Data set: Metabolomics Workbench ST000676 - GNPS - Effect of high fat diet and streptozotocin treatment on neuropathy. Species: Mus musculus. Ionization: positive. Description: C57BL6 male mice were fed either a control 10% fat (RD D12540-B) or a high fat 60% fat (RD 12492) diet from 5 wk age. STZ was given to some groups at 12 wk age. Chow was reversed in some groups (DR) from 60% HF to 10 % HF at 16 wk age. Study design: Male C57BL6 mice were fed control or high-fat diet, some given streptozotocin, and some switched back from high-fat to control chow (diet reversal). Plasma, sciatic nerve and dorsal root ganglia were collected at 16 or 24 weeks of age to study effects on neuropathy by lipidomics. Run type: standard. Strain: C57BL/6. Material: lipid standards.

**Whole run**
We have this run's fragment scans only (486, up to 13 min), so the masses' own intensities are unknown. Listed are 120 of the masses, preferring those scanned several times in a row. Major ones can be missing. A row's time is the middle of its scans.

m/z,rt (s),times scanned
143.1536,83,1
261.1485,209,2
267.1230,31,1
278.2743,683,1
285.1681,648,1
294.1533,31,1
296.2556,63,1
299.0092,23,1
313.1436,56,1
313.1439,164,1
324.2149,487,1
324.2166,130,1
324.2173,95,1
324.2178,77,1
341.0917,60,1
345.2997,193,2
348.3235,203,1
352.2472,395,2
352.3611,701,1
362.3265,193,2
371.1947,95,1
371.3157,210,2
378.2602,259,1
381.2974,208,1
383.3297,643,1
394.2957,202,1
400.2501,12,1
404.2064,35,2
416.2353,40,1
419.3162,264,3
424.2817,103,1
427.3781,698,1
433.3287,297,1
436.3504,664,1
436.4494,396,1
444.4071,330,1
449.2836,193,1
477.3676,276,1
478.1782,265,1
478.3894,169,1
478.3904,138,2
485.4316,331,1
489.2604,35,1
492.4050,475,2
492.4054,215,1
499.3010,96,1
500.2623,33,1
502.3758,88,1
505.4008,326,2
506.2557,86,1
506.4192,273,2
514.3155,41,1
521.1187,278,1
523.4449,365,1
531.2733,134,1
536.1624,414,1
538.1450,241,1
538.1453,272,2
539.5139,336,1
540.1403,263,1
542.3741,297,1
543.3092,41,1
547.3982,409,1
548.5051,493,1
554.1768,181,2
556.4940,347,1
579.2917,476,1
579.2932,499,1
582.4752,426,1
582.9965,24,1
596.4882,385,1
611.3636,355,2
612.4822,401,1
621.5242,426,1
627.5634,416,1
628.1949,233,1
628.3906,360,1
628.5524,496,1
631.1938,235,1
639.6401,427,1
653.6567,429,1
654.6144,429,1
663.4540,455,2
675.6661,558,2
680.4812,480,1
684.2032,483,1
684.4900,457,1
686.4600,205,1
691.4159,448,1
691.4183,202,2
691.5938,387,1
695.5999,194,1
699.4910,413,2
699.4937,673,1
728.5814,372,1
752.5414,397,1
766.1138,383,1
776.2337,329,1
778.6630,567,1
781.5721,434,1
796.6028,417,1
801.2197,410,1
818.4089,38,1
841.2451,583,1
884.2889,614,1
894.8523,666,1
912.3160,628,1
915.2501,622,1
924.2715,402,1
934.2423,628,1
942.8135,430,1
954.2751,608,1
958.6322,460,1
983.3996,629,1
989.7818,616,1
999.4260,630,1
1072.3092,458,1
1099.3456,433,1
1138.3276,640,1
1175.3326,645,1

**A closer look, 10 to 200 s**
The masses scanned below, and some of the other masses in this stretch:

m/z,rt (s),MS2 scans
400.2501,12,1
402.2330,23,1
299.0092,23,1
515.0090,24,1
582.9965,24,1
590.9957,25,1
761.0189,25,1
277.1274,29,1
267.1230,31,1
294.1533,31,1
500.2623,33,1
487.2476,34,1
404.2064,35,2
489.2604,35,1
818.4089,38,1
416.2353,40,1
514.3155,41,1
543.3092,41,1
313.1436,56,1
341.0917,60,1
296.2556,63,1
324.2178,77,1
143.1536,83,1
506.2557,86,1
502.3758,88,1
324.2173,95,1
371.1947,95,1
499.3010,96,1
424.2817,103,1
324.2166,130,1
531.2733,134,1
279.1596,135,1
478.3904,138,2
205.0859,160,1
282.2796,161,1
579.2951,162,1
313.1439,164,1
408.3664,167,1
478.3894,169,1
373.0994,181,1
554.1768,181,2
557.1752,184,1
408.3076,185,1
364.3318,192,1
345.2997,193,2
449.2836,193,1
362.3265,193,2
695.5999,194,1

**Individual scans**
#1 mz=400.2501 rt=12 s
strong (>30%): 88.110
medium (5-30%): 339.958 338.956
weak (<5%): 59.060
Tentative composition C22H35NNaO4+. This ion alone may not settle the call. (p = 0.69).
Peak assignments: 88.110 = C5H14N+

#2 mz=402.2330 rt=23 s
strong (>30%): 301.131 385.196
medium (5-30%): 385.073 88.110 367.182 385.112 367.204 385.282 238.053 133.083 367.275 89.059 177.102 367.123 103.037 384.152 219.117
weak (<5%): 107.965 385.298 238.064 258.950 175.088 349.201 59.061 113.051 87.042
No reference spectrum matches. Formula: undetermined. Low-mass fragments fit 103.037 C4H7O3+, 89.059 C4H9O2+.

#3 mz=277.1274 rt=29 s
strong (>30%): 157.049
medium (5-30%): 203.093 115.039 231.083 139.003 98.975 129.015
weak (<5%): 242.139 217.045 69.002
Likely Triethyl citrate, CCOC(=O)CC(O)(CC(=O)OCC)C(=O)OCC (C12H20O7, [M+H]+). (p = 0.72).
Peak assignments: 203.093 = C9H15O5+ loss of C3H6O2; 157.049 = C7H9O4+ loss of C5H12O3; 115.039 = C5H7O3+ loss of C7H14O4
Chance of each structure for C12H20O7 [M+H]+: 72% Triethyl citrate, CCOC(=O)CC(O)(CC(=O)OCC)C(=O)OCC; 5% CCOC(=O)C1OC(C)(OCC)OC1C(=O)OCC; 4% diethyl 3-hydroxy-3-(2-methoxyacetyl)pentanedioate, CCOC(=O)CC(O)(CC(=O)OCC)C(=O)COC; 19% not listed

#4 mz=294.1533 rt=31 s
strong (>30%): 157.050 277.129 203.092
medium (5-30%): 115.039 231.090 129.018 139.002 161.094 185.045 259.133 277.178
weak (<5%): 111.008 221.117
Elutes with scan 3, and together they fit one molecule, C12H20O7, as [M+H]+ there and [M+NH4]+ here. [M+NH4]+ of C12H20O7; a weak lead is Triethyl citrate, CCOC(=O)CC(O)(CC(=O)OCC)C(=O)OCC or something close to it. (p = 0.63).
Peak assignments: 277.129 = C12H21O7+ loss of NH3; 203.092 = C9H15O5+ loss of C3H9NO2; 161.094 = C11H13O+; 157.050 = C7H9O4+; 129.018 = C5H5O4+; 115.039 = C5H7O3+ loss of C7H17NO4
Chance of each structure for C12H20O7 [M+NH4]+: 44% Triethyl citrate, CCOC(=O)CC(O)(CC(=O)OCC)C(=O)OCC; 12% CCOC(=O)C1OC(C)(OCC)OC1C(=O)OCC; 8% CCOC(=O)C(O)C1CCC(C(O)C(=O)OCC)O1; 7% triethyl 1-hydroxypropane-1,2,3-tricarboxylate, CCOC(=O)CC(C(=O)OCC)C(O)C(=O)OCC; 5% diethyl 3-hydroxy-3-(2-methoxyacetyl)pentanedioate, CCOC(=O)CC(O)(CC(=O)OCC)C(=O)COC; 24% not listed

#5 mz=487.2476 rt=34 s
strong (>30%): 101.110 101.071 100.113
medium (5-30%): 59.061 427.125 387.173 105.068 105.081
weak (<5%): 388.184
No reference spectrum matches. Formula: undetermined. Low-mass fragments fit 101.071 C4H9N2O+, 100.113 C6H14N+, 59.061 C2H7N2+.

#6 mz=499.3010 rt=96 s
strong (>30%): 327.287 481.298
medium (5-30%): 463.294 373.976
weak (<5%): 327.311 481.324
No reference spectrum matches. Ranked ion formulas (unconfirmed): C23H48O9P+, score 0.17.

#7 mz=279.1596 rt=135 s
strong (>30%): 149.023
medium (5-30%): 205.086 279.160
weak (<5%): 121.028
Ion C16H23O4+, likely [M+H]+ of C16H22O4; structure open. (p = 0.90). Likely class: Benzene and substituted derivatives.
Peak assignments: 279.160 = C16H23O4+ precursor; 205.086 = C12H13O3+ loss of C4H10O; 149.023 = C8H5O3+ loss of C8H18O; 121.028 = C7H5O2+ loss of C9H18O2
Chance of each structure for C16H22O4 [M+H]+: 32% Dibutyl phthalate, CCCCOC(=O)c1ccccc1C(=O)OCCCC; 9% Octyl hydrogen phthalate, CCCCCCCCOC(=O)c1ccccc1C(=O)O; 8% Butyl isobutyl phthalate, CCCCOC(=O)c1ccccc1C(=O)OCC(C)C; 8% Diisobutyl phthalate, CC(C)COC(=O)c1ccccc1C(=O)OCC(C)C; 3% 1-O-ethyl 2-O-(2-ethylbutyl) benzene-1,2-dicarboxylate, CCOC(=O)c1ccccc1C(=O)OCC(CC)CC (in silico); 40% not listed

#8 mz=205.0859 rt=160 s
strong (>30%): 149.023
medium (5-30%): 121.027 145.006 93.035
[M+H-H2O]+ of C12H14O4; probably Monobutyl phthalate, CCCCOC(=O)c1ccccc1C(=O)O or a near isomer. (p = 0.80).
Peak assignments: 149.023 = C8H5O3+ loss of C4H8; 121.027 = C7H5O2+ loss of C5H8O; 93.035 = C6H5O+ loss of C6H8O2
Chance of each structure for C12H14O4 [M+H-H2O]+: 38% Monobutyl phthalate, CCCCOC(=O)c1ccccc1C(=O)O; 62% not listed

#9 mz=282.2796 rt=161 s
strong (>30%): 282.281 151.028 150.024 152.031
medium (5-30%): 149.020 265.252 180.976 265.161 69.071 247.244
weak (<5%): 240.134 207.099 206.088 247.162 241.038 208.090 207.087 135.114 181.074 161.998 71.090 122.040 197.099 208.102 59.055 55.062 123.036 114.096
Composition C18H36NO+; not identified further. A better scan would help confirm this.

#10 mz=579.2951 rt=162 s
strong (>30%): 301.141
Composition C32H44NaO8+; not identified further. A better scan would help confirm this. (p = 0.95)

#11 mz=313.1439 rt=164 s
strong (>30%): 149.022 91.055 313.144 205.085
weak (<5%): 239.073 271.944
[M+H]+ of C19H20O4; probably Benzyl butyl phthalate, CCCCOC(=O)c1ccccc1C(=O)OCc1ccccc1 or a near isomer. (p = 0.72).
Peak assignments: 313.144 = C19H21O4+ precursor; 239.073 = C15H11O3+ loss of C4H10O; 205.085 = C12H13O3+ loss of C7H8O; 149.022 = C8H5O3+ loss of C11H16O; 91.055 = C7H7+

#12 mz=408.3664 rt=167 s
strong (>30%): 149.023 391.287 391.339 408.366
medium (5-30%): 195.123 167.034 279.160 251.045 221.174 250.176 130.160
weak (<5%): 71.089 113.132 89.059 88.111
Composition C22H50NO5+; not identified further.

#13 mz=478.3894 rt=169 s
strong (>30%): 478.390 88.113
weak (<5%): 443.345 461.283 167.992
Composition C29H52NO4+; not identified further. A better scan would help confirm this. (p = 0.95).
Peak assignments: 478.390 = C29H52NO4+ precursor; 88.113 = C5H14N+

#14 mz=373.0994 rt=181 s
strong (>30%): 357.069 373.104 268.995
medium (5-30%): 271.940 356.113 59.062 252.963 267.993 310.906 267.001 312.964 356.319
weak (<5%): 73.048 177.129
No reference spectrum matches. Ranked ion formulas (unconfirmed): C13H17N4O9+, score 0.10. Low-mass fragments fit 59.062 C2H7N2+.

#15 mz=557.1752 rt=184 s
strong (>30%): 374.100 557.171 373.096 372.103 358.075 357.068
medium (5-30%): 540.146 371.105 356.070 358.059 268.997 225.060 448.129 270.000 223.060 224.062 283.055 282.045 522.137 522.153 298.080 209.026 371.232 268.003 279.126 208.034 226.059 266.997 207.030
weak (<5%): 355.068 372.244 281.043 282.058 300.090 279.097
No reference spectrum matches. Ranked ion formulas (unconfirmed): C27H29N2O11+, score 0.29; C22H29N4O13+, score 0.17. Neutral losses: NH3 to 540.146.

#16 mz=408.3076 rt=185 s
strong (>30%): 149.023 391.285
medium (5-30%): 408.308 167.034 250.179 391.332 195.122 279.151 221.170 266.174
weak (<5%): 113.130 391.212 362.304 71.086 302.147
Ion C24H42NO4+, likely [M+NH4]+ of C24H38O4; structure open. (p = 0.85).
Peak assignments: 408.308 = C24H42NO4+ precursor; 391.285 = C24H39O4+ loss of NH3; 266.174 = C15H24NO3+ loss of C9H18O; 250.179 = C15H24NO2+ loss of C9H18O2; 167.034 = C8H7O4+; 149.023 = C8H5O3+

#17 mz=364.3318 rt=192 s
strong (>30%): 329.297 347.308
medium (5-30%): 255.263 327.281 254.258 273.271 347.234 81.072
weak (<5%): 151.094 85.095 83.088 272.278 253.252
Tentative composition C20H47NO2P+. This ion alone may not settle the call. (p = 0.66).
Peak assignments: 347.308 = C20H44O2P+ loss of NH3

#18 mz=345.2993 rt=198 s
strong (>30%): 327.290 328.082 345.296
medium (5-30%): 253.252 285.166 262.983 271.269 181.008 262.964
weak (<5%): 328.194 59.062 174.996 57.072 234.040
Tentatively the lipid MG 17:0 (C20H40O4, [M+H]+). A better scan would help confirm this. (p = 0.59).
Peak assignments: 345.296 = C20H41O4+ precursor; 327.290 = C20H39O3+ loss of H2O; 253.252 = C17H33O+ loss of C3H8O3

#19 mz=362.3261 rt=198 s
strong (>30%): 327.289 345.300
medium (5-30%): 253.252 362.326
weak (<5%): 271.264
Appears at about the same time as scan 18, and together they fit one molecule, C20H40O4, as [M+H]+ there and [M+NH4]+ here. Probably MG 17:0, C20H40O4, as [M+NH4]+. (p = 0.83).
Peak assignments: 362.326 = C20H44NO4+ precursor; 345.300 = C20H41O4+ loss of NH3; 327.289 = C20H39O3+ loss of H2O + NH3; 271.264 = C17H35O2+ loss of C3H9NO2; 253.252 = C17H33O+

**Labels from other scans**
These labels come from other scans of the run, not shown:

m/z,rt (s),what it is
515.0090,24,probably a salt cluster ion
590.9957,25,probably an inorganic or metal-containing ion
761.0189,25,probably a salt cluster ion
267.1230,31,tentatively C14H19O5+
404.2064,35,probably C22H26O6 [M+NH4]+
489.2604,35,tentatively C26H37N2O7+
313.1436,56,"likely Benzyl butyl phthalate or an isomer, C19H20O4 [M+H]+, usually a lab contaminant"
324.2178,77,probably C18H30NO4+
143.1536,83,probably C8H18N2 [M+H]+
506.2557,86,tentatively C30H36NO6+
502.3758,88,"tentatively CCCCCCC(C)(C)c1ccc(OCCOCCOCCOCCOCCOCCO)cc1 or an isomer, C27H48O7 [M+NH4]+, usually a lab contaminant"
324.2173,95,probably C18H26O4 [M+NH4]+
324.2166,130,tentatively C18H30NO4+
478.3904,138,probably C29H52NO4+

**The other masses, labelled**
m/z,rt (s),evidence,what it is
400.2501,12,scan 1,tentatively C22H35NNaO4+
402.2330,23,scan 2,unlabelled
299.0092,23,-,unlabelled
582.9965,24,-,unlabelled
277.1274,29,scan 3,"likely Triethyl citrate, C12H20O7 [M+H]+, usually a lab contaminant"
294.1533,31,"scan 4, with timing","probably [M+NH4]+ of the molecule that gives 277.1274 (likely Triethyl citrate), usually a lab contaminant"
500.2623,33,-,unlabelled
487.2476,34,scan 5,unlabelled
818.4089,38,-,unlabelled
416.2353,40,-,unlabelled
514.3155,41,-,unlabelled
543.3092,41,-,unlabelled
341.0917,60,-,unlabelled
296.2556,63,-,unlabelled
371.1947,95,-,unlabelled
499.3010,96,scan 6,unlabelled
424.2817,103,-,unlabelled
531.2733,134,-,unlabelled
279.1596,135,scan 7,probably C16H22O4 [M+H]+
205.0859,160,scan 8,"likely Monobutyl phthalate or an isomer, C12H14O4 [M+H-H2O]+, usually a lab contaminant"
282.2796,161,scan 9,probably C18H36NO+
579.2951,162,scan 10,probably C32H44NaO8+
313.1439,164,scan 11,"likely Benzyl butyl phthalate or an isomer, C19H20O4 [M+H]+, usually a lab contaminant"
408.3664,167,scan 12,probably C22H50NO5+
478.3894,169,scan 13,probably C29H52NO4+
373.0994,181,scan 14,unlabelled
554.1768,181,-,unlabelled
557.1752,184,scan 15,unlabelled
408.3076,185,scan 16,probably C24H38O4 [M+NH4]+
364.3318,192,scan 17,tentatively C20H47NO2P+
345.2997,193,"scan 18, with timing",probably [M+H]+ of the molecule that gives 362.3265 (likely MG 17:0)
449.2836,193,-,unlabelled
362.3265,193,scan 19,"likely MG 17:0, C20H40O4 [M+NH4]+"
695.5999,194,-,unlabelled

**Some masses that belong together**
- At 29 s, 2 masses probably come from one molecule, likely Triethyl citrate (C12H20O7), usually a lab contaminant: 277.1274 [M+H]+ and 294.1533 [M+NH4]+.
- At 193 s, 2 masses probably come from one molecule, likely MG 17:0 (C20H40O4): 362.3265 [M+NH4]+ and 345.2997 [M+H]+.